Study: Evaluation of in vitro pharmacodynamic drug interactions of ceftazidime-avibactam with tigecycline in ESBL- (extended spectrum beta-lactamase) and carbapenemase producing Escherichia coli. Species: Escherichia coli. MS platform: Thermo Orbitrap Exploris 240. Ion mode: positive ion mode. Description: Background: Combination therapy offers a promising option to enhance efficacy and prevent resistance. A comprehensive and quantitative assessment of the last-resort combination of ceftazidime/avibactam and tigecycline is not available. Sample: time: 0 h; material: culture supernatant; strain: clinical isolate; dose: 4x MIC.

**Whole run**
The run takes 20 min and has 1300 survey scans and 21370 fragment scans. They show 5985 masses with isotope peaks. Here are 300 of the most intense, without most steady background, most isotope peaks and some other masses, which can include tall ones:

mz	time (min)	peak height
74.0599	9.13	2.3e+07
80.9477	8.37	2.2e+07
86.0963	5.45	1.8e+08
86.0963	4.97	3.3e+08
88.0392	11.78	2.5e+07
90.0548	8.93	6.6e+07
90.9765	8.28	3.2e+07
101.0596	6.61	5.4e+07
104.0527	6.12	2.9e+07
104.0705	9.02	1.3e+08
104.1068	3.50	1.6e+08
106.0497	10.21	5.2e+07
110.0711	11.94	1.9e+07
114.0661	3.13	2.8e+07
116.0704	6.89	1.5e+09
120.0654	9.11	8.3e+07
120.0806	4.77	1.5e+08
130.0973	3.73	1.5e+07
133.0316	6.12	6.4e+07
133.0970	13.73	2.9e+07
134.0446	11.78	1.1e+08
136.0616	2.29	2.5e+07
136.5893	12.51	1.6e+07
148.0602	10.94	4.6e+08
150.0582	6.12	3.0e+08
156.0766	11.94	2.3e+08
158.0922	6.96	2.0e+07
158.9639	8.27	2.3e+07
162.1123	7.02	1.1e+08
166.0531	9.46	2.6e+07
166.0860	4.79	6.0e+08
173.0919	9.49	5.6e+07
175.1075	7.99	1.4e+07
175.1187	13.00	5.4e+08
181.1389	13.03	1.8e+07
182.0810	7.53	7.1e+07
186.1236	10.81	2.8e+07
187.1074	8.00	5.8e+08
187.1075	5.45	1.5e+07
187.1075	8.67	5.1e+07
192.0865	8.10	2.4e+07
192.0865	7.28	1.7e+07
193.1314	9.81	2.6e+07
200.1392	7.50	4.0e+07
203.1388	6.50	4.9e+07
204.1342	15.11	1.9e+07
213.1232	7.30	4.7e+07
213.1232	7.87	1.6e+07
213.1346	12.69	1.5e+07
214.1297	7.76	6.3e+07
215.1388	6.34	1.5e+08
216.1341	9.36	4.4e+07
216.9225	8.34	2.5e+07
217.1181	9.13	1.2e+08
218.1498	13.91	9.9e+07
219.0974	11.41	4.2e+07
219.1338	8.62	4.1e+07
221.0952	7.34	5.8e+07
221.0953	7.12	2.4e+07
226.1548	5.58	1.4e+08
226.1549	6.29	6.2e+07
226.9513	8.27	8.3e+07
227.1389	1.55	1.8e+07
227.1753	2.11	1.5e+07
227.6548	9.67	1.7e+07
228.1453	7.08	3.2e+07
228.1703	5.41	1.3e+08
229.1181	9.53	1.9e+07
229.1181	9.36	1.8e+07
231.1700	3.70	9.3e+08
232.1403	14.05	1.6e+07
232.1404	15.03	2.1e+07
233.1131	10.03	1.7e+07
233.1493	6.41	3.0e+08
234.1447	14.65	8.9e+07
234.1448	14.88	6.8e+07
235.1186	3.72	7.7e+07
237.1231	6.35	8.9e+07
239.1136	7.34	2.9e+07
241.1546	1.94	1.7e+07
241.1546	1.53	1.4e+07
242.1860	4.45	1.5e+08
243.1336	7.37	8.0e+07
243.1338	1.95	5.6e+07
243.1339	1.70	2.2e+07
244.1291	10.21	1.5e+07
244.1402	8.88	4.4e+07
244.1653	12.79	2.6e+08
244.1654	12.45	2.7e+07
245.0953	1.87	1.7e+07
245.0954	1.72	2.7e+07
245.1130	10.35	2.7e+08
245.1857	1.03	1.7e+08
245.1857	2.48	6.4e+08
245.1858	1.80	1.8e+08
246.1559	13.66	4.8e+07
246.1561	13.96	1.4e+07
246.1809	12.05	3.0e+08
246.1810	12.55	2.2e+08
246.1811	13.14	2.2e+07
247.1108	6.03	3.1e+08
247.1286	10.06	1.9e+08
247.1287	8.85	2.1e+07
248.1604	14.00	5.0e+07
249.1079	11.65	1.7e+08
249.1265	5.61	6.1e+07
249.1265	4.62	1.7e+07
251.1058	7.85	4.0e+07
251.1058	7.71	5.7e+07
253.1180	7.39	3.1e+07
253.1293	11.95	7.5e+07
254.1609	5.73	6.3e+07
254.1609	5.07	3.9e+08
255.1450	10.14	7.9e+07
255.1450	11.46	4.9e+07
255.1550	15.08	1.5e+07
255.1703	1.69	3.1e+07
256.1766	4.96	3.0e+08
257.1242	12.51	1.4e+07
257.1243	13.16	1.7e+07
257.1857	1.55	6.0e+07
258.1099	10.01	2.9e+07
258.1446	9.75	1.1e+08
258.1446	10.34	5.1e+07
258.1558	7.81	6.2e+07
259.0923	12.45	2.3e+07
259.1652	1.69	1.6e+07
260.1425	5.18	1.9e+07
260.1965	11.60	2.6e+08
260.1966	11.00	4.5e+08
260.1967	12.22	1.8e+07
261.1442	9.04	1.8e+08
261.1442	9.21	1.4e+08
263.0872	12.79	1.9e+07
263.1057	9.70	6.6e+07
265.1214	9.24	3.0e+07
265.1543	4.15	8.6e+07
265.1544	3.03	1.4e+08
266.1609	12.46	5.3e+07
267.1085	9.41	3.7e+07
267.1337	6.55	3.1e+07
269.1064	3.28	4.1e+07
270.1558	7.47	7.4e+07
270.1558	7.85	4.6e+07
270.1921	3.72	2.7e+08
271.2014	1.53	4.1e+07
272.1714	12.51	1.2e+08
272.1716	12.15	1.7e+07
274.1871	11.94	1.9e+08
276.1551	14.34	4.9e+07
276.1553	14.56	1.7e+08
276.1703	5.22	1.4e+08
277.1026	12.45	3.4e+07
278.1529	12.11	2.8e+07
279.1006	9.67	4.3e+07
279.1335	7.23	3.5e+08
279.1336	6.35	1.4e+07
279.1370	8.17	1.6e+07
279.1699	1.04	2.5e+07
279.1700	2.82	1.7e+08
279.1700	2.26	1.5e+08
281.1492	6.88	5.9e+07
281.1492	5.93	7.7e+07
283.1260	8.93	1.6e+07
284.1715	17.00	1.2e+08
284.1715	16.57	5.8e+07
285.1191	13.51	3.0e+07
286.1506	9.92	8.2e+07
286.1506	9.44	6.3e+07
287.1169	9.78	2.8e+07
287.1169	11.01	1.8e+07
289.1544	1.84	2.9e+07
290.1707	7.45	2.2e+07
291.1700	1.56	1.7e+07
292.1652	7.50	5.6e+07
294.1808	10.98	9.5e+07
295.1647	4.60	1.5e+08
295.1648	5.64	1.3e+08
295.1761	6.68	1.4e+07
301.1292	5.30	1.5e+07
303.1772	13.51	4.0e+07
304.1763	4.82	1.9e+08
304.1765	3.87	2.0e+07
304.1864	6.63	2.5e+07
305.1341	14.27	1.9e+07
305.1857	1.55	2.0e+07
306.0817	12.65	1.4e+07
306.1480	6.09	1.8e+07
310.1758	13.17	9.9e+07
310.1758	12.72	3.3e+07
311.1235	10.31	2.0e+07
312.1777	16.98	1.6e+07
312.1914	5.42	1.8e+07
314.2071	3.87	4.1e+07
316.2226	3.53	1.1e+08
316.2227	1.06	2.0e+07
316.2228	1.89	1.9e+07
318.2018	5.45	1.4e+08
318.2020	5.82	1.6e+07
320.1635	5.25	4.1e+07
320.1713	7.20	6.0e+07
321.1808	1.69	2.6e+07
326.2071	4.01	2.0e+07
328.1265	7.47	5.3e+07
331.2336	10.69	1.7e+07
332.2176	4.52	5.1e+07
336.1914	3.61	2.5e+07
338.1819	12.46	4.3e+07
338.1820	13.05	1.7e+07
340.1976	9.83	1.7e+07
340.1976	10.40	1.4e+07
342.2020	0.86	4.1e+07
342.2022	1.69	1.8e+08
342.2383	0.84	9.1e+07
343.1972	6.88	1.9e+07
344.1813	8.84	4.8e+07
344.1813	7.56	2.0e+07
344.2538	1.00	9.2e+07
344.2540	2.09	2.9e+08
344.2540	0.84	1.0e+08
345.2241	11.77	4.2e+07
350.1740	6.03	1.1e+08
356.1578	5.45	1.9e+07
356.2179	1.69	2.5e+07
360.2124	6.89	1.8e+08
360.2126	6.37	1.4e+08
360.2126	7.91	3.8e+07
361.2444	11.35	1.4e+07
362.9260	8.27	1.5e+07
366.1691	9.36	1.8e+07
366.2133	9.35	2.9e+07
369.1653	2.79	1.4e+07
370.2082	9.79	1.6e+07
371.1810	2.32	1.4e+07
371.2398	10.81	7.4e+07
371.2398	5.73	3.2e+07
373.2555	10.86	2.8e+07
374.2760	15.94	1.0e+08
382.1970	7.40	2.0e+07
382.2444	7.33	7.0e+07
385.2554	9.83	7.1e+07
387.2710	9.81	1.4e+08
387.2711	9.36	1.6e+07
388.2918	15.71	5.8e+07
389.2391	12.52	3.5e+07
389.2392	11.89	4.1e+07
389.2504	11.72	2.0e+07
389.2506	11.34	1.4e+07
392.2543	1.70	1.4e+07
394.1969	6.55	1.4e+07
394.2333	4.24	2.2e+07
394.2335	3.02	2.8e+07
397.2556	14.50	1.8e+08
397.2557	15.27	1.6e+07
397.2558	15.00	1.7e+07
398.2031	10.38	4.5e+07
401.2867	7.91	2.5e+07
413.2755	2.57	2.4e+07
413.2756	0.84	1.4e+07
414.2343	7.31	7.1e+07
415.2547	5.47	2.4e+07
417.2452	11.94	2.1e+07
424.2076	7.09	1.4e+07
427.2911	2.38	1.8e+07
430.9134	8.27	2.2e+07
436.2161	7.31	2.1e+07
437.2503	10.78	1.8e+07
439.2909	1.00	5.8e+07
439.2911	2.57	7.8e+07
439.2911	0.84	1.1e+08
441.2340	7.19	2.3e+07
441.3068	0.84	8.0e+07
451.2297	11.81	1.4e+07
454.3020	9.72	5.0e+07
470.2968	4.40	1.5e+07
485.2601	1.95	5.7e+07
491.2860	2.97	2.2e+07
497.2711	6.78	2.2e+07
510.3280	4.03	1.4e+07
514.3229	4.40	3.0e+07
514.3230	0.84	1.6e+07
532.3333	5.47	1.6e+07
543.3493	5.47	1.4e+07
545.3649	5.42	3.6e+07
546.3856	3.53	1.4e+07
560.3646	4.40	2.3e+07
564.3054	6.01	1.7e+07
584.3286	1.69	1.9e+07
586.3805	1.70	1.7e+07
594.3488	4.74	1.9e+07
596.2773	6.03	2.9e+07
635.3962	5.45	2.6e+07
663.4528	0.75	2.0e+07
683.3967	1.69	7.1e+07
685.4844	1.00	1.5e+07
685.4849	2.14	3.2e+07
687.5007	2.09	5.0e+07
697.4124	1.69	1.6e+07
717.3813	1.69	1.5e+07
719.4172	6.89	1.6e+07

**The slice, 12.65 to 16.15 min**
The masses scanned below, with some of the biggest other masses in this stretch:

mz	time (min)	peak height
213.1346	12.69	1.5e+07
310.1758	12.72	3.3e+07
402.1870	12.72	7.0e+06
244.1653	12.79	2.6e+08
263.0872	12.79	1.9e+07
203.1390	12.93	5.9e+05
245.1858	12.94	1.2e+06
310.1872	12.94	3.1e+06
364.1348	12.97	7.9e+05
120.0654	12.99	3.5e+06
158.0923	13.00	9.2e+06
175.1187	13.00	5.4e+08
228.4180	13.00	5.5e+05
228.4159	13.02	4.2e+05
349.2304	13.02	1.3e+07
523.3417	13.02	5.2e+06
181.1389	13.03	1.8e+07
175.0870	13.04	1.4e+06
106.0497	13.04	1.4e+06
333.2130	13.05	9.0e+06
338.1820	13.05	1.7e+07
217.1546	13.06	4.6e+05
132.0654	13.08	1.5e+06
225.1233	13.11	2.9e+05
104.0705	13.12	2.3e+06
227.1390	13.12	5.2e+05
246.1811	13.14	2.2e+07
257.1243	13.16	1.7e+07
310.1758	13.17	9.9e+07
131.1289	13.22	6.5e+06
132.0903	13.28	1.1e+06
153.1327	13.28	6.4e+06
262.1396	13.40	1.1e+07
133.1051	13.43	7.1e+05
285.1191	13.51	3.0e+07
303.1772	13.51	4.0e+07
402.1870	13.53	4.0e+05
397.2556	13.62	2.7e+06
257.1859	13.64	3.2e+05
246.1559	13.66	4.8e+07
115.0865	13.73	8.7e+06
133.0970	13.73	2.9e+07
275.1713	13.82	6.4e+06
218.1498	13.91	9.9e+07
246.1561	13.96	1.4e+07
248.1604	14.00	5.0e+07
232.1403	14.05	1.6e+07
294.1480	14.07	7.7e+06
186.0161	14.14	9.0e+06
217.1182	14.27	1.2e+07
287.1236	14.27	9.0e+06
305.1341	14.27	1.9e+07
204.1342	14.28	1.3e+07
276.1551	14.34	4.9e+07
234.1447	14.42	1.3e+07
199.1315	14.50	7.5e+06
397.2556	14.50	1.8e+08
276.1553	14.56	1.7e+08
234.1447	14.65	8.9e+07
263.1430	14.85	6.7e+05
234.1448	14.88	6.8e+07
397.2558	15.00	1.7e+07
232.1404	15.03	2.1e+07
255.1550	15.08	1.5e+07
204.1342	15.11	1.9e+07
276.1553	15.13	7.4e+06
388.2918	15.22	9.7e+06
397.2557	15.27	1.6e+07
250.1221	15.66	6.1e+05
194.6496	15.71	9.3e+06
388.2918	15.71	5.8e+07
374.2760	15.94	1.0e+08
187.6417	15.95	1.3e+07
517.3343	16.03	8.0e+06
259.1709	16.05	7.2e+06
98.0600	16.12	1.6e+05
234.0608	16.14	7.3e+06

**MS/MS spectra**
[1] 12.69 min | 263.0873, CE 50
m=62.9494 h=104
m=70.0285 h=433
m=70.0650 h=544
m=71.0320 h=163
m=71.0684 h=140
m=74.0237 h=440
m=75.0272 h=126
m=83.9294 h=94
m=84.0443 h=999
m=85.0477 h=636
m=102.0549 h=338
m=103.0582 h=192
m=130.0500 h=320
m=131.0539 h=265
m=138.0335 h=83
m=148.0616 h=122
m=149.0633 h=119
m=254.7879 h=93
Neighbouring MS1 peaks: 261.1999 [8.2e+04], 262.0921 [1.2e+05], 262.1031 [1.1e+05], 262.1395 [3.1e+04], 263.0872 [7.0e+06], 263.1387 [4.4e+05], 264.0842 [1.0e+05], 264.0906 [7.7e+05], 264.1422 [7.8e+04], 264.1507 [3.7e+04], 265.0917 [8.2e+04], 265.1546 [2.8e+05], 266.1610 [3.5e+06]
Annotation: Ion C9H15N2O7+, likely [M+H]+ of C9H14N2O7; structure open.
Ranked candidates for C9H14N2O7 [M+H]+: beta-Asp-Glu, NC(CC(=O)NC(CCC(=O)O)C(=O)O)C(=O)O (0.09); Glutamylaspartate, NC(CCC(=O)NC(CC(=O)O)C(=O)O)C(=O)O (0.07); Asp-Glu, NC(CC(=O)O)C(=O)NC(CCC(=O)O)C(=O)O (0.06); NC(CCC(=O)O)C(=O)NC(CC(=O)O)C(=O)O (0.03); not listed (0.75)
Annotated peaks: 70.0285 C3H4NO+; 70.0650 C4H8N+; 74.0237 C2H4NO2+; 84.0443 C4H6NO+; 102.0549 C4H8NO2+; 130.0500 C5H8NO3+

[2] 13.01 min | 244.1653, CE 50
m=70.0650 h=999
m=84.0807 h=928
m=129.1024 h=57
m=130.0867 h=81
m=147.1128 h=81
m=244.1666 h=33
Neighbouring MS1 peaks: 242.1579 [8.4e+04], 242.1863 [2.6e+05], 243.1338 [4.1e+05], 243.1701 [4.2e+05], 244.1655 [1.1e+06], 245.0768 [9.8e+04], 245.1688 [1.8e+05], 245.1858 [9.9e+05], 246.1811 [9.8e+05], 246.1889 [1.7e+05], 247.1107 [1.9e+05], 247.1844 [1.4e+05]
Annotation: [M+H]+ of C11H21N3O3; a weak lead is Lysylproline, NCCCCC(N)C(=O)N1CCCC1C(=O)O or something close to it. Likely class: Carboxylic acids and derivatives.
Ranked candidates for C11H21N3O3 [M+H]+: Lysylproline, NCCCCC(N)C(=O)N1CCCC1C(=O)O (0.17); prolyllysine, NCCCCC(NC(=O)C1CCCN1)C(=O)O (0.14); not listed (0.69)
Annotated peaks: 70.0650 C4H8N+; 84.0807 C5H10N+; 129.1024 C6H13N2O+; 130.0867 C6H12NO2+; 147.1128 C6H15N2O2+; 244.1666 precursor

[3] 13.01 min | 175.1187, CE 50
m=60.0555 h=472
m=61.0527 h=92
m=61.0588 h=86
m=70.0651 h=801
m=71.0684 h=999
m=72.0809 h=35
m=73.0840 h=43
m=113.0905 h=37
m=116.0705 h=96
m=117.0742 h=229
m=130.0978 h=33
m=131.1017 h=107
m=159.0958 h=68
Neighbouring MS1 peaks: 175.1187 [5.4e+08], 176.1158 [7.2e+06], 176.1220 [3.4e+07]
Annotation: Ion formula C6H15N4O2+; adduct and structure open. Some main peaks are unassigned, so the spectrum may be mixed.

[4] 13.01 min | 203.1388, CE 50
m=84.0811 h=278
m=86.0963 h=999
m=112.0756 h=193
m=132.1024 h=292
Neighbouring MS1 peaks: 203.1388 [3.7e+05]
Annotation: Ion C9H19N2O3+, likely [M+H]+ of C9H18N2O3; structure open. Likely class: Carboxylic acids and derivatives.
Ranked candidates for C9H18N2O3 [M+H]+: Ala-Ile, CCC(C)C(NC(=O)C(C)N)C(=O)O (0.42); Ala-Leu, CC(C)CC(NC(=O)C(C)N)C(=O)O (0.05); H-Beta-Ala-Leu-OH, CC(C)CC(NC(=O)CCN)C(=O)O (0.05); not listed (0.48)
Annotated peaks: 84.0811 C5H10N+; 86.0963 C5H12N+; 112.0756 C6H10NO+; 132.1024 C6H14NO2+

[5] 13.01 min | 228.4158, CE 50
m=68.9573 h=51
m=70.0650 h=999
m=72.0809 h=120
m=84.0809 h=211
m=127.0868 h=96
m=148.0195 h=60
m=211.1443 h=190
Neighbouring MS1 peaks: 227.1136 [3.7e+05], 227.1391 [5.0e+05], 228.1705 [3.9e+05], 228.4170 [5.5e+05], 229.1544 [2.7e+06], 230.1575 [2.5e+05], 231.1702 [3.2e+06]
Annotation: No confident match or formula.

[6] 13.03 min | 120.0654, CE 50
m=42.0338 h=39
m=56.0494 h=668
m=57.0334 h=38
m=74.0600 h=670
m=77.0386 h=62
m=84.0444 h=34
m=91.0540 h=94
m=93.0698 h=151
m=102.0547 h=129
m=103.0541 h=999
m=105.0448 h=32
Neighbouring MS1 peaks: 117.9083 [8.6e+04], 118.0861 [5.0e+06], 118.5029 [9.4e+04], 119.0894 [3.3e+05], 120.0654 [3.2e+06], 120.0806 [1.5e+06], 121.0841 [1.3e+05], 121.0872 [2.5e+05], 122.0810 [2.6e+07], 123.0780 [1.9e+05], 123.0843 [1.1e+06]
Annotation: Ion formula C4H10NO3+; adduct and structure open. Likely class: Carboxylic acids and derivatives.
Annotated peaks: 56.0494 C3H6N+; 74.0600 C3H8NO+; 102.0547 C4H8NO2+

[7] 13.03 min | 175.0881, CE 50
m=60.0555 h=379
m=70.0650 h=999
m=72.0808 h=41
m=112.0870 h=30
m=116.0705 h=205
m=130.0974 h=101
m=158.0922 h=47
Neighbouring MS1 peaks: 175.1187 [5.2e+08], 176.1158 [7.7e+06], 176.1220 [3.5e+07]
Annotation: Low-mass fragments fit 70.0650 C4H8N+. The spectrum may be mixed.

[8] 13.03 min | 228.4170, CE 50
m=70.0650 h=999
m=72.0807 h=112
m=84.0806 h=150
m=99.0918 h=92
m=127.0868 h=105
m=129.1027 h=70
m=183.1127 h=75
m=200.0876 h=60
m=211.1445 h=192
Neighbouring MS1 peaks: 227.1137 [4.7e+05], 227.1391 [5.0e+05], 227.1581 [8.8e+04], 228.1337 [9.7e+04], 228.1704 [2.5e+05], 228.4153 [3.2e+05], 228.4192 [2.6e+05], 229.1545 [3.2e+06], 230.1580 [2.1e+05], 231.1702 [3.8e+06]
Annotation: No confident match or formula. The spectrum may be mixed.

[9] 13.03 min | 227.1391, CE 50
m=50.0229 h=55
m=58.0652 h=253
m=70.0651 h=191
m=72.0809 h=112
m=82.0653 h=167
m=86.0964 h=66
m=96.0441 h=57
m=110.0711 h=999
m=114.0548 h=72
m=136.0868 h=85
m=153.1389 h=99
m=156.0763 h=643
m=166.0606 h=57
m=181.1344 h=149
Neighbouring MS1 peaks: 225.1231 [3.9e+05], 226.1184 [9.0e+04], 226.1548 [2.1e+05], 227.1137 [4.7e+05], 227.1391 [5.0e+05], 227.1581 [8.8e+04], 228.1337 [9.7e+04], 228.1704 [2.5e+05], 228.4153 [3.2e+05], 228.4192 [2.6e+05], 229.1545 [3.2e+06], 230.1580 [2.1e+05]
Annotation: Ion C11H19N2O3+, likely [M+H]+ of C11H18N2O3; structure open. The spectrum may be mixed.

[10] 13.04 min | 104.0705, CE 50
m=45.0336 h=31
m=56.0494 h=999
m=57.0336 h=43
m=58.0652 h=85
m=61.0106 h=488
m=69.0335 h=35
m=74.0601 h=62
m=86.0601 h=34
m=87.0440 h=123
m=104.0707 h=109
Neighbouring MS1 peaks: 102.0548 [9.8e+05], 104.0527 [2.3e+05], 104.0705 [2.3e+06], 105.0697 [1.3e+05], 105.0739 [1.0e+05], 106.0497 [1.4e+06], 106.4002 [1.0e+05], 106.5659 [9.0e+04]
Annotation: Ion C4H10NO2+, likely [M+H]+ of C4H9NO2; structure open.
Ranked candidates for C4H9NO2 [M+H]+: (3-aminooxetan-3-yl)methanol, NC1(CO)COC1 (0.11); not listed (0.89)
Annotated peaks: 56.0494 C3H6N+; 57.0336 C3H5O+; 58.0652 C3H8N+; 74.0601 C3H8NO+; 87.0440 C4H7O2+; 104.0707 precursor

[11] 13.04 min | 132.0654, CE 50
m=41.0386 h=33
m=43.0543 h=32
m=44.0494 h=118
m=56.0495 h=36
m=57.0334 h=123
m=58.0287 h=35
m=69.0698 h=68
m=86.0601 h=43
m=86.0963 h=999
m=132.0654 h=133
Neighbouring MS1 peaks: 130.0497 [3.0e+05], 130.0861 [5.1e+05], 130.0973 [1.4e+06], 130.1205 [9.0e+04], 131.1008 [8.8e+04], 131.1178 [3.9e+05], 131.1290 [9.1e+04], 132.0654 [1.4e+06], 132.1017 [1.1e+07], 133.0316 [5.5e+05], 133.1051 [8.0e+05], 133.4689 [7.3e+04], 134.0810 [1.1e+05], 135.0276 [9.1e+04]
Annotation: Ion formula C5H10NO3+; adduct and structure open. Some main peaks are unassigned, so the spectrum may be mixed. The spectrum may be mixed.

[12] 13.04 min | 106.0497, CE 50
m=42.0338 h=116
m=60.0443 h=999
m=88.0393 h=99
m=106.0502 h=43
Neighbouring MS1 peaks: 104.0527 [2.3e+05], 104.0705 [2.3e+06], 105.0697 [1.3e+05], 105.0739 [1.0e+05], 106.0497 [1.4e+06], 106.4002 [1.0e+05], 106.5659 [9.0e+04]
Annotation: [M+H]+ of C3H7NO3, probably SERINE, NC(CO)C(=O)O. Likely class: Carboxylic acids and derivatives.
Ranked candidates for C3H7NO3 [M+H]+: SERINE, NC(CO)C(=O)O (0.72); not listed (0.28)
Annotated peaks: 42.0338 C2H4N+; 60.0443 C2H6NO+; 88.0393 C3H6NO2+; 106.0502 precursor

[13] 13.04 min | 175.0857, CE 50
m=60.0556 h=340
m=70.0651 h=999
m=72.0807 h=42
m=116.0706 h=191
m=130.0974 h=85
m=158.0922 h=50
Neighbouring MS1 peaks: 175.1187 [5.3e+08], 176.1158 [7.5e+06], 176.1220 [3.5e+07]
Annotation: Low-mass fragments fit 116.0706 C5H10NO2+, 70.0651 C4H8N+. The spectrum may be mixed.

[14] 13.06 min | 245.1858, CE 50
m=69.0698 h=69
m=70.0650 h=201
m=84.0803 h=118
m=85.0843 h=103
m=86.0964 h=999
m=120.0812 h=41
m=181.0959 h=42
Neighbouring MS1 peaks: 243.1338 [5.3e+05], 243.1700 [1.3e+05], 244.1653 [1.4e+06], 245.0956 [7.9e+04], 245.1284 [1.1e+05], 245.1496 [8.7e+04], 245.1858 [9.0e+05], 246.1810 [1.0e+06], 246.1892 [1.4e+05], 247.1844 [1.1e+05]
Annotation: [M+H]+ of C12H24N2O3; a weak lead is H-Leu-Ile-OH, CCC(C)C(NC(=O)C(N)CC(C)C)C(=O)O or something close to it. Likely class: Carboxylic acids and derivatives.
Annotated peaks: 69.0698 C5H9+; 70.0650 C4H8N+; 84.0803 C5H10N+; 86.0964 C5H12N+; 120.0812 C8H10N+

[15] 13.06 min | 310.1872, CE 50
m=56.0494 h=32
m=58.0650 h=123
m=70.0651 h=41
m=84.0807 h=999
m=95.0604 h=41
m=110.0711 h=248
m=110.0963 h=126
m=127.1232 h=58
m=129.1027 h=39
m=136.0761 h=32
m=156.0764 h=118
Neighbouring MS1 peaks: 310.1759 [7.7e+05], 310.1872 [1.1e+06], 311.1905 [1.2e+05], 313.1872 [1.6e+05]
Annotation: Formula candidates: C14H24N5O3+, score 0.86. If right, neutral C14H23N5O3, [M+H]+. Under C14H24N5O3+: fragments: 156.0764 C6H10N3O2+, 127.1232 C7H15N2+, 110.0963 C7H12N+, 110.0711 C5H8N3+, 95.0604 C5H7N2+, 84.0807 C5H10N+, 70.0651 C4H8N+, 58.0650 C3H8N+.

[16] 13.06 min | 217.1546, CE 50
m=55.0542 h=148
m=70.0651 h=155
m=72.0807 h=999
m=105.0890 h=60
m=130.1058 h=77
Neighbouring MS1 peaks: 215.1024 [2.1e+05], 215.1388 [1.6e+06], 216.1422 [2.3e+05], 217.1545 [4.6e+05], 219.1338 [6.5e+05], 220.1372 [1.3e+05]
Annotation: Ion C10H21N2O3+, likely [M+H]+ of C10H20N2O3; structure open. Likely class: Carboxylic acids and derivatives.
Ranked candidates for C10H20N2O3 [M+H]+: Valylvaline, CC(C)C(N)C(=O)NC(C(=O)O)C(C)C (0.46); not listed (0.54)
Annotated peaks: 55.0542 C4H7+; 70.0651 C4H8N+; 72.0807 C4H10N+

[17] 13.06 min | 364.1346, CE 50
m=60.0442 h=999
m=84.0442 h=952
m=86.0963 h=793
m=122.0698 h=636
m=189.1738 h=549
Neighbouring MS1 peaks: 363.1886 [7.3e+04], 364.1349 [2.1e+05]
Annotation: [M+H]+ of C13H21N3O9; a weak lead is Ser-Glu-Glu, NC(CO)C(=O)NC(CCC(=O)O)C(=O)NC(CCC(=O)O)C(=O)O or something close to it. A better scan would help confirm this.
Annotated peaks: 60.0442 C2H6NO+; 84.0442 C4H6NO+; 86.0963 C5H12N+

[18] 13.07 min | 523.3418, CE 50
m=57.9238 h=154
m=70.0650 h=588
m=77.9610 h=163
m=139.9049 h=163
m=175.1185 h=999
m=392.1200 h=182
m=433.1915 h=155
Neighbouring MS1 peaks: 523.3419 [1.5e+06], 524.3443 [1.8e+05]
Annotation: Formula candidates: C27H48N4O4P+, score 0.19. Low-mass fragments fit 70.0650 C4H8N+.

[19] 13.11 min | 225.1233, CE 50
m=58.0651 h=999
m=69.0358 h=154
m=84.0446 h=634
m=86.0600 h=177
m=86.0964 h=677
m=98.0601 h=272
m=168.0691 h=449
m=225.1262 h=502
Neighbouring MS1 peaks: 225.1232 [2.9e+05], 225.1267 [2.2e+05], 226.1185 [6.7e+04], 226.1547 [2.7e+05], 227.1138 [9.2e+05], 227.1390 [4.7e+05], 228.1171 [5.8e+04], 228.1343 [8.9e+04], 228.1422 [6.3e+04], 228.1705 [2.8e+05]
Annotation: Low-mass fragments fit 98.0601 C5H8NO+, 86.0964 C5H12N+, 86.0600 C4H8NO+, 84.0446 C4H6NO+, 58.0651 C3H8N+.

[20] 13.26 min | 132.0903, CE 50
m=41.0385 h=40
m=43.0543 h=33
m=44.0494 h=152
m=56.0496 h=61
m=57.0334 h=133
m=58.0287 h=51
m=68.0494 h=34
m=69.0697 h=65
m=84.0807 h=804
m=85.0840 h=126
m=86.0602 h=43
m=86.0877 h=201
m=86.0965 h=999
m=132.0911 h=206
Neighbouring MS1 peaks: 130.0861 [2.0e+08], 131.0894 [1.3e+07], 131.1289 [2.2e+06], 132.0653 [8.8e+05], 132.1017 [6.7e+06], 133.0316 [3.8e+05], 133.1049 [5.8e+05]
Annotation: Low-mass fragments fit 86.0965 C5H12N+, 84.0807 C5H10N+, 69.0697 C5H9+, 58.0287 C2H4NO+, 57.0334 C3H5O+, 56.0496 C3H6N+. The spectrum may be mixed.

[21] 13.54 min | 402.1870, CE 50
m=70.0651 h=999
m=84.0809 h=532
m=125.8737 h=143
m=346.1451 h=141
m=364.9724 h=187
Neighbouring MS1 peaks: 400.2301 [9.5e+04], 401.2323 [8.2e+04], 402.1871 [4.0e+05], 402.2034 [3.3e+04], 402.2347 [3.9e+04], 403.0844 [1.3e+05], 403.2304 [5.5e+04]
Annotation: Formula candidates: C17H28N3O8+, score 0.23. Low-mass fragments fit 84.0809 C5H10N+, 70.0651 C4H8N+.

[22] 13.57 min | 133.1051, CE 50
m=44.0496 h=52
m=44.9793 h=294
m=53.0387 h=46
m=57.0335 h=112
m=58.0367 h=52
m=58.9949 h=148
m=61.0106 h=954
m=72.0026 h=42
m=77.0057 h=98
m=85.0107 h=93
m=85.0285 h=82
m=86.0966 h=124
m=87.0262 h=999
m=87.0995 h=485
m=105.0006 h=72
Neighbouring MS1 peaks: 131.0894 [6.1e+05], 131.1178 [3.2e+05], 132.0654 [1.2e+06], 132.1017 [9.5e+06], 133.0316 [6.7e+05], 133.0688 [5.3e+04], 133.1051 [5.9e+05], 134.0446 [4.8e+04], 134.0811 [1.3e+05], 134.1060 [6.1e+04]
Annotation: Ion formula C6H14NO2+; adduct and structure open. What was isolated is the M+1 isotope of that ion. The spectrum may be mixed.

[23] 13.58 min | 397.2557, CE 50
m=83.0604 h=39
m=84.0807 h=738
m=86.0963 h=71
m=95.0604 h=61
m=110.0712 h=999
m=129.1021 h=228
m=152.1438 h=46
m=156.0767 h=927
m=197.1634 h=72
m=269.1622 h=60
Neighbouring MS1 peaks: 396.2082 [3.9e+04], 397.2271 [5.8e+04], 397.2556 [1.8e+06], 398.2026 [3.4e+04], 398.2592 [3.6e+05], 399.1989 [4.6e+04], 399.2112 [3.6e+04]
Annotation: [M+H]+ of C18H32N6O4; a weak lead is CC(C)CC(NC(=O)C(Cc1cnc[nH]1)NC(=O)C(N)CCCCN)C(=O)O or something close to it. Likely class: Polypeptides.
Annotated peaks: 84.0807 C5H10N+; 86.0963 C5H12N+; 95.0604 C5H7N2+; 110.0712 C5H8N3+; 129.1021 C6H13N2O+; 152.1438 C10H18N+; 156.0767 C6H10N3O2+

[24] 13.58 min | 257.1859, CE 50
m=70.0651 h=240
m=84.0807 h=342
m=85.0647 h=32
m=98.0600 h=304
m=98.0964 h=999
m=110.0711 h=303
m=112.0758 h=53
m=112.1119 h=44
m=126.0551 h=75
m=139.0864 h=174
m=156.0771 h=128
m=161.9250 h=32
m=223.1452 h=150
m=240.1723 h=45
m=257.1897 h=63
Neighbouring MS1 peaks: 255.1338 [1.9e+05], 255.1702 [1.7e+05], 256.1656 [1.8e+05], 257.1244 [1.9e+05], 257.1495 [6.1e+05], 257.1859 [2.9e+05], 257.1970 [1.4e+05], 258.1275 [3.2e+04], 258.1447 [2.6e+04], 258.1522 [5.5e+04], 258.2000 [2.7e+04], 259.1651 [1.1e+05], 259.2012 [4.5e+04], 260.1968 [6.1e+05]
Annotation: Ion C13H25N2O3+, likely [M+H]+ of C13H24N2O3; structure open. Likely class: Carboxylic acids and derivatives. A better scan would help confirm this. The spectrum may be mixed.
Annotated peaks: 70.0651 C4H8N+; 84.0807 C5H10N+; 98.0600 C5H8NO+; 98.0964 C6H12N+; 112.1119 C7H14N+; 126.0551 C6H8NO2+; 139.0864 C7H11N2O+

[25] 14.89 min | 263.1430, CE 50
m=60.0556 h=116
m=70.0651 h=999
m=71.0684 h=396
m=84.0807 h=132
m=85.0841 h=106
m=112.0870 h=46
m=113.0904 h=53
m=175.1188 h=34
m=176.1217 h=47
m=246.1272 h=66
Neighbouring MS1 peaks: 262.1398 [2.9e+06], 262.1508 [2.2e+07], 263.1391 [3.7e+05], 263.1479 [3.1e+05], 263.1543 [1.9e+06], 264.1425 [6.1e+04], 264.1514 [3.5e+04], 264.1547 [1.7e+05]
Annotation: Ion C10H20N3O5+, likely [M+H]+ of C10H19N3O5; structure open. What was isolated is the M+1 isotope of that ion. The spectrum may be mixed.

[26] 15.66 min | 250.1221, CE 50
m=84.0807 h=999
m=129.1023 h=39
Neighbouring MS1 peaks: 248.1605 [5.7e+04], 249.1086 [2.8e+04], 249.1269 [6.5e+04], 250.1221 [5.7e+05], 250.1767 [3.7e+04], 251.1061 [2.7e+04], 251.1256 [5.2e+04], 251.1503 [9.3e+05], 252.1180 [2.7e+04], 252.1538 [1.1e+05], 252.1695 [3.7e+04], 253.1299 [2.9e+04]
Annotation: [M+H]+ of C9H19N3O3S; a weak lead is lysylcysteine, NCCCCC(N)C(=O)NC(CS)C(=O)O or something close to it. Likely class: Carboxylic acids and derivatives.
Annotated peaks: 84.0807 C5H10N+

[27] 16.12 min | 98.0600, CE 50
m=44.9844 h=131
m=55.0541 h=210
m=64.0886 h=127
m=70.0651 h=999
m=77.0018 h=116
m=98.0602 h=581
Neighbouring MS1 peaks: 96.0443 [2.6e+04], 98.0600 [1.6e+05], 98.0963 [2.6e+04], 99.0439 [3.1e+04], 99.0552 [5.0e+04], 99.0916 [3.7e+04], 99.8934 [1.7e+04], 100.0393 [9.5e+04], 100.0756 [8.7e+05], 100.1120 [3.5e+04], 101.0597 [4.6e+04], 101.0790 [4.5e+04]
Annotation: Ion formula C5H8NO+; adduct and structure open.
Annotated peaks: 55.0541 C4H7+; 70.0651 C4H8N+; 98.0602 precursor

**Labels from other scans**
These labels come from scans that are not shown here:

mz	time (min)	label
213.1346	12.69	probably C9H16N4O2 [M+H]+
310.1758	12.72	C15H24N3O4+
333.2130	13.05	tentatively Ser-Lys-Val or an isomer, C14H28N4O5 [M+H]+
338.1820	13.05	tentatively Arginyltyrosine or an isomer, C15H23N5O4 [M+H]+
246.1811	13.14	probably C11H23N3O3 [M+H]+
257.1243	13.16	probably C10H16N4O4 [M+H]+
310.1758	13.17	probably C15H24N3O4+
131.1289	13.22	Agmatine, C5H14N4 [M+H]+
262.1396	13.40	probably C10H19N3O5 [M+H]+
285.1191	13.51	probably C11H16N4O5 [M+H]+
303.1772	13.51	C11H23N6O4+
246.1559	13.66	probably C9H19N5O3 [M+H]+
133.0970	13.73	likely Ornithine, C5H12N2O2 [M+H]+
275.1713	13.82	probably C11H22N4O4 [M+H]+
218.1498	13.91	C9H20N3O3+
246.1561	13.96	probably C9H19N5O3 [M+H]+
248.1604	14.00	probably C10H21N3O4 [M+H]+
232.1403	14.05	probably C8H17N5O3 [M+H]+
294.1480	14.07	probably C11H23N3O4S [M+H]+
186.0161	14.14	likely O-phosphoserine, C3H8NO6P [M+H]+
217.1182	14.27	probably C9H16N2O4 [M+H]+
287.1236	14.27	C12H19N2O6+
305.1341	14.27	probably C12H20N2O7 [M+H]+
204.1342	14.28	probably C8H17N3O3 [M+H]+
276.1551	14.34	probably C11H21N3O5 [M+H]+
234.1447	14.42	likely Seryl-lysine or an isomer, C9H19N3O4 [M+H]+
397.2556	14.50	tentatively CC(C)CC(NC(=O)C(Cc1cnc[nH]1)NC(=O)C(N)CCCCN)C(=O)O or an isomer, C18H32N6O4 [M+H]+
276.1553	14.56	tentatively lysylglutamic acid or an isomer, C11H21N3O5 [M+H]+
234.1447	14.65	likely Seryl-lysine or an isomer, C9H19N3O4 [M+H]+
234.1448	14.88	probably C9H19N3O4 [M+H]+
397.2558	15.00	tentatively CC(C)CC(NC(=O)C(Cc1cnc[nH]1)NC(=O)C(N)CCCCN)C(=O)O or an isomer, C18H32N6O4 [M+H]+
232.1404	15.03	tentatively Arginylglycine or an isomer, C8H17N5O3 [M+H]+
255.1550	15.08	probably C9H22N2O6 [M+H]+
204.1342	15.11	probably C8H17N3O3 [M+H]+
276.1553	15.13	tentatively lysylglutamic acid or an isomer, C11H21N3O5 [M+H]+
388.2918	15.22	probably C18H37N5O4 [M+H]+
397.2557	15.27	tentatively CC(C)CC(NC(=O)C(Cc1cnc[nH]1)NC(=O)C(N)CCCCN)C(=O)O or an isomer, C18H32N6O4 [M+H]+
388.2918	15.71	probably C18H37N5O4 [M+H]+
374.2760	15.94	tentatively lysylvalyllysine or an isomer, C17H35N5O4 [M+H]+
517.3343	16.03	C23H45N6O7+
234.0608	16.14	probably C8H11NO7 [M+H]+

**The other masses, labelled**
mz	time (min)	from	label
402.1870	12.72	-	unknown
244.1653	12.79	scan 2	tentatively Lysylproline or an isomer, C11H21N3O3 [M+H]+
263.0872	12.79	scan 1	probably C9H14N2O7 [M+H]+
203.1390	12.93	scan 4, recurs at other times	probably C9H18N2O3 [M+H]+ (perhaps background, or a peak's tail)
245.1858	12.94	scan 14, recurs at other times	tentatively H-Leu-Ile-OH or an isomer, C12H24N2O3 [M+H]+ (perhaps background, or a peak's tail)
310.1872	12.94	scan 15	unknown
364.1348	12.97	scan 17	tentatively Ser-Glu-Glu or an isomer, C13H21N3O9 [M+H]+
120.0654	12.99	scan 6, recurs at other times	C4H10NO3+ (perhaps background, or a peak's tail)
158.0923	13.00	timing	probably [M+H-NH3]+ of the molecule that gives 175.1187 (C6H14N4O2)
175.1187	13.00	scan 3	probably C6H15N4O2+ (the spectrum may be mixed), which with 349.2304 and 158.0923 fits [M+H]+ of C6H14N4O2
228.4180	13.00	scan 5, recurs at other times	unknown (perhaps background, or a peak's tail)
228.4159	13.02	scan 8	unknown
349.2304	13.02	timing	probably [2M+H]+ of the molecule that gives 175.1187 (C6H14N4O2)
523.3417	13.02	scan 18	unknown
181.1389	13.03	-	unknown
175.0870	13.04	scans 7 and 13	unknown
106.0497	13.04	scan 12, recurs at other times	likely SERINE, C3H7NO3 [M+H]+ (perhaps background, or a peak's tail)
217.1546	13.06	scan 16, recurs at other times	probably C10H20N2O3 [M+H]+ (perhaps background, or a peak's tail)
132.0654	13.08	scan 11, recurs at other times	probably C5H10NO3+ (the spectrum may be mixed) (perhaps background, or a peak's tail)
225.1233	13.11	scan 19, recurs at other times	unknown (perhaps background, or a peak's tail)
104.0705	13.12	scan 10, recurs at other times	probably C4H9NO2 [M+H]+ (perhaps background, or a peak's tail)
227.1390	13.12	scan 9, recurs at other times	probably C11H18N2O3 [M+H]+ (the spectrum may be mixed) (perhaps background, or a peak's tail)
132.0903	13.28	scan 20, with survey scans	probably an isotope peak of 130.0861
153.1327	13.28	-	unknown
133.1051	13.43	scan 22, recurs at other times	perhaps an isotope peak of C6H14NO2+ (perhaps background, or a peak's tail)
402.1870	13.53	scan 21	unknown
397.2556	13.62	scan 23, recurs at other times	tentatively CC(C)CC(NC(=O)C(Cc1cnc[nH]1)NC(=O)C(N)CCCCN)C(=O)O or an isomer, C18H32N6O4 [M+H]+ (perhaps background, or a peak's tail)
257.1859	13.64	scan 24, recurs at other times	probably C13H24N2O3 [M+H]+ (the spectrum may be mixed) (perhaps background, or a peak's tail)
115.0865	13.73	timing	probably [M+H-H2O]+ of the molecule that gives 133.0970 (likely Ornithine)
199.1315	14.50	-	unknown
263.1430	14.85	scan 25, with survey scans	probably an isotope peak of 262.1398
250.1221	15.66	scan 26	tentatively lysylcysteine or an isomer, C9H19N3O3S [M+H]+
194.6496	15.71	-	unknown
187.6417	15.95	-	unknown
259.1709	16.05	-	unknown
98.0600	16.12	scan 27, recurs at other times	C5H8NO+ (perhaps background, or a peak's tail)

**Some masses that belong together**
- At 13.00 min, 3 masses probably come from one molecule, C6H14N4O2: 175.1187 [M+H]+, 349.2304 [2M+H]+ and 158.0923 [M+H-NH3]+.
- At 13.73 min, 2 masses probably come from one molecule, likely Ornithine (C5H12N2O2): 133.0970 [M+H]+ and 115.0865 [M+H-H2O]+.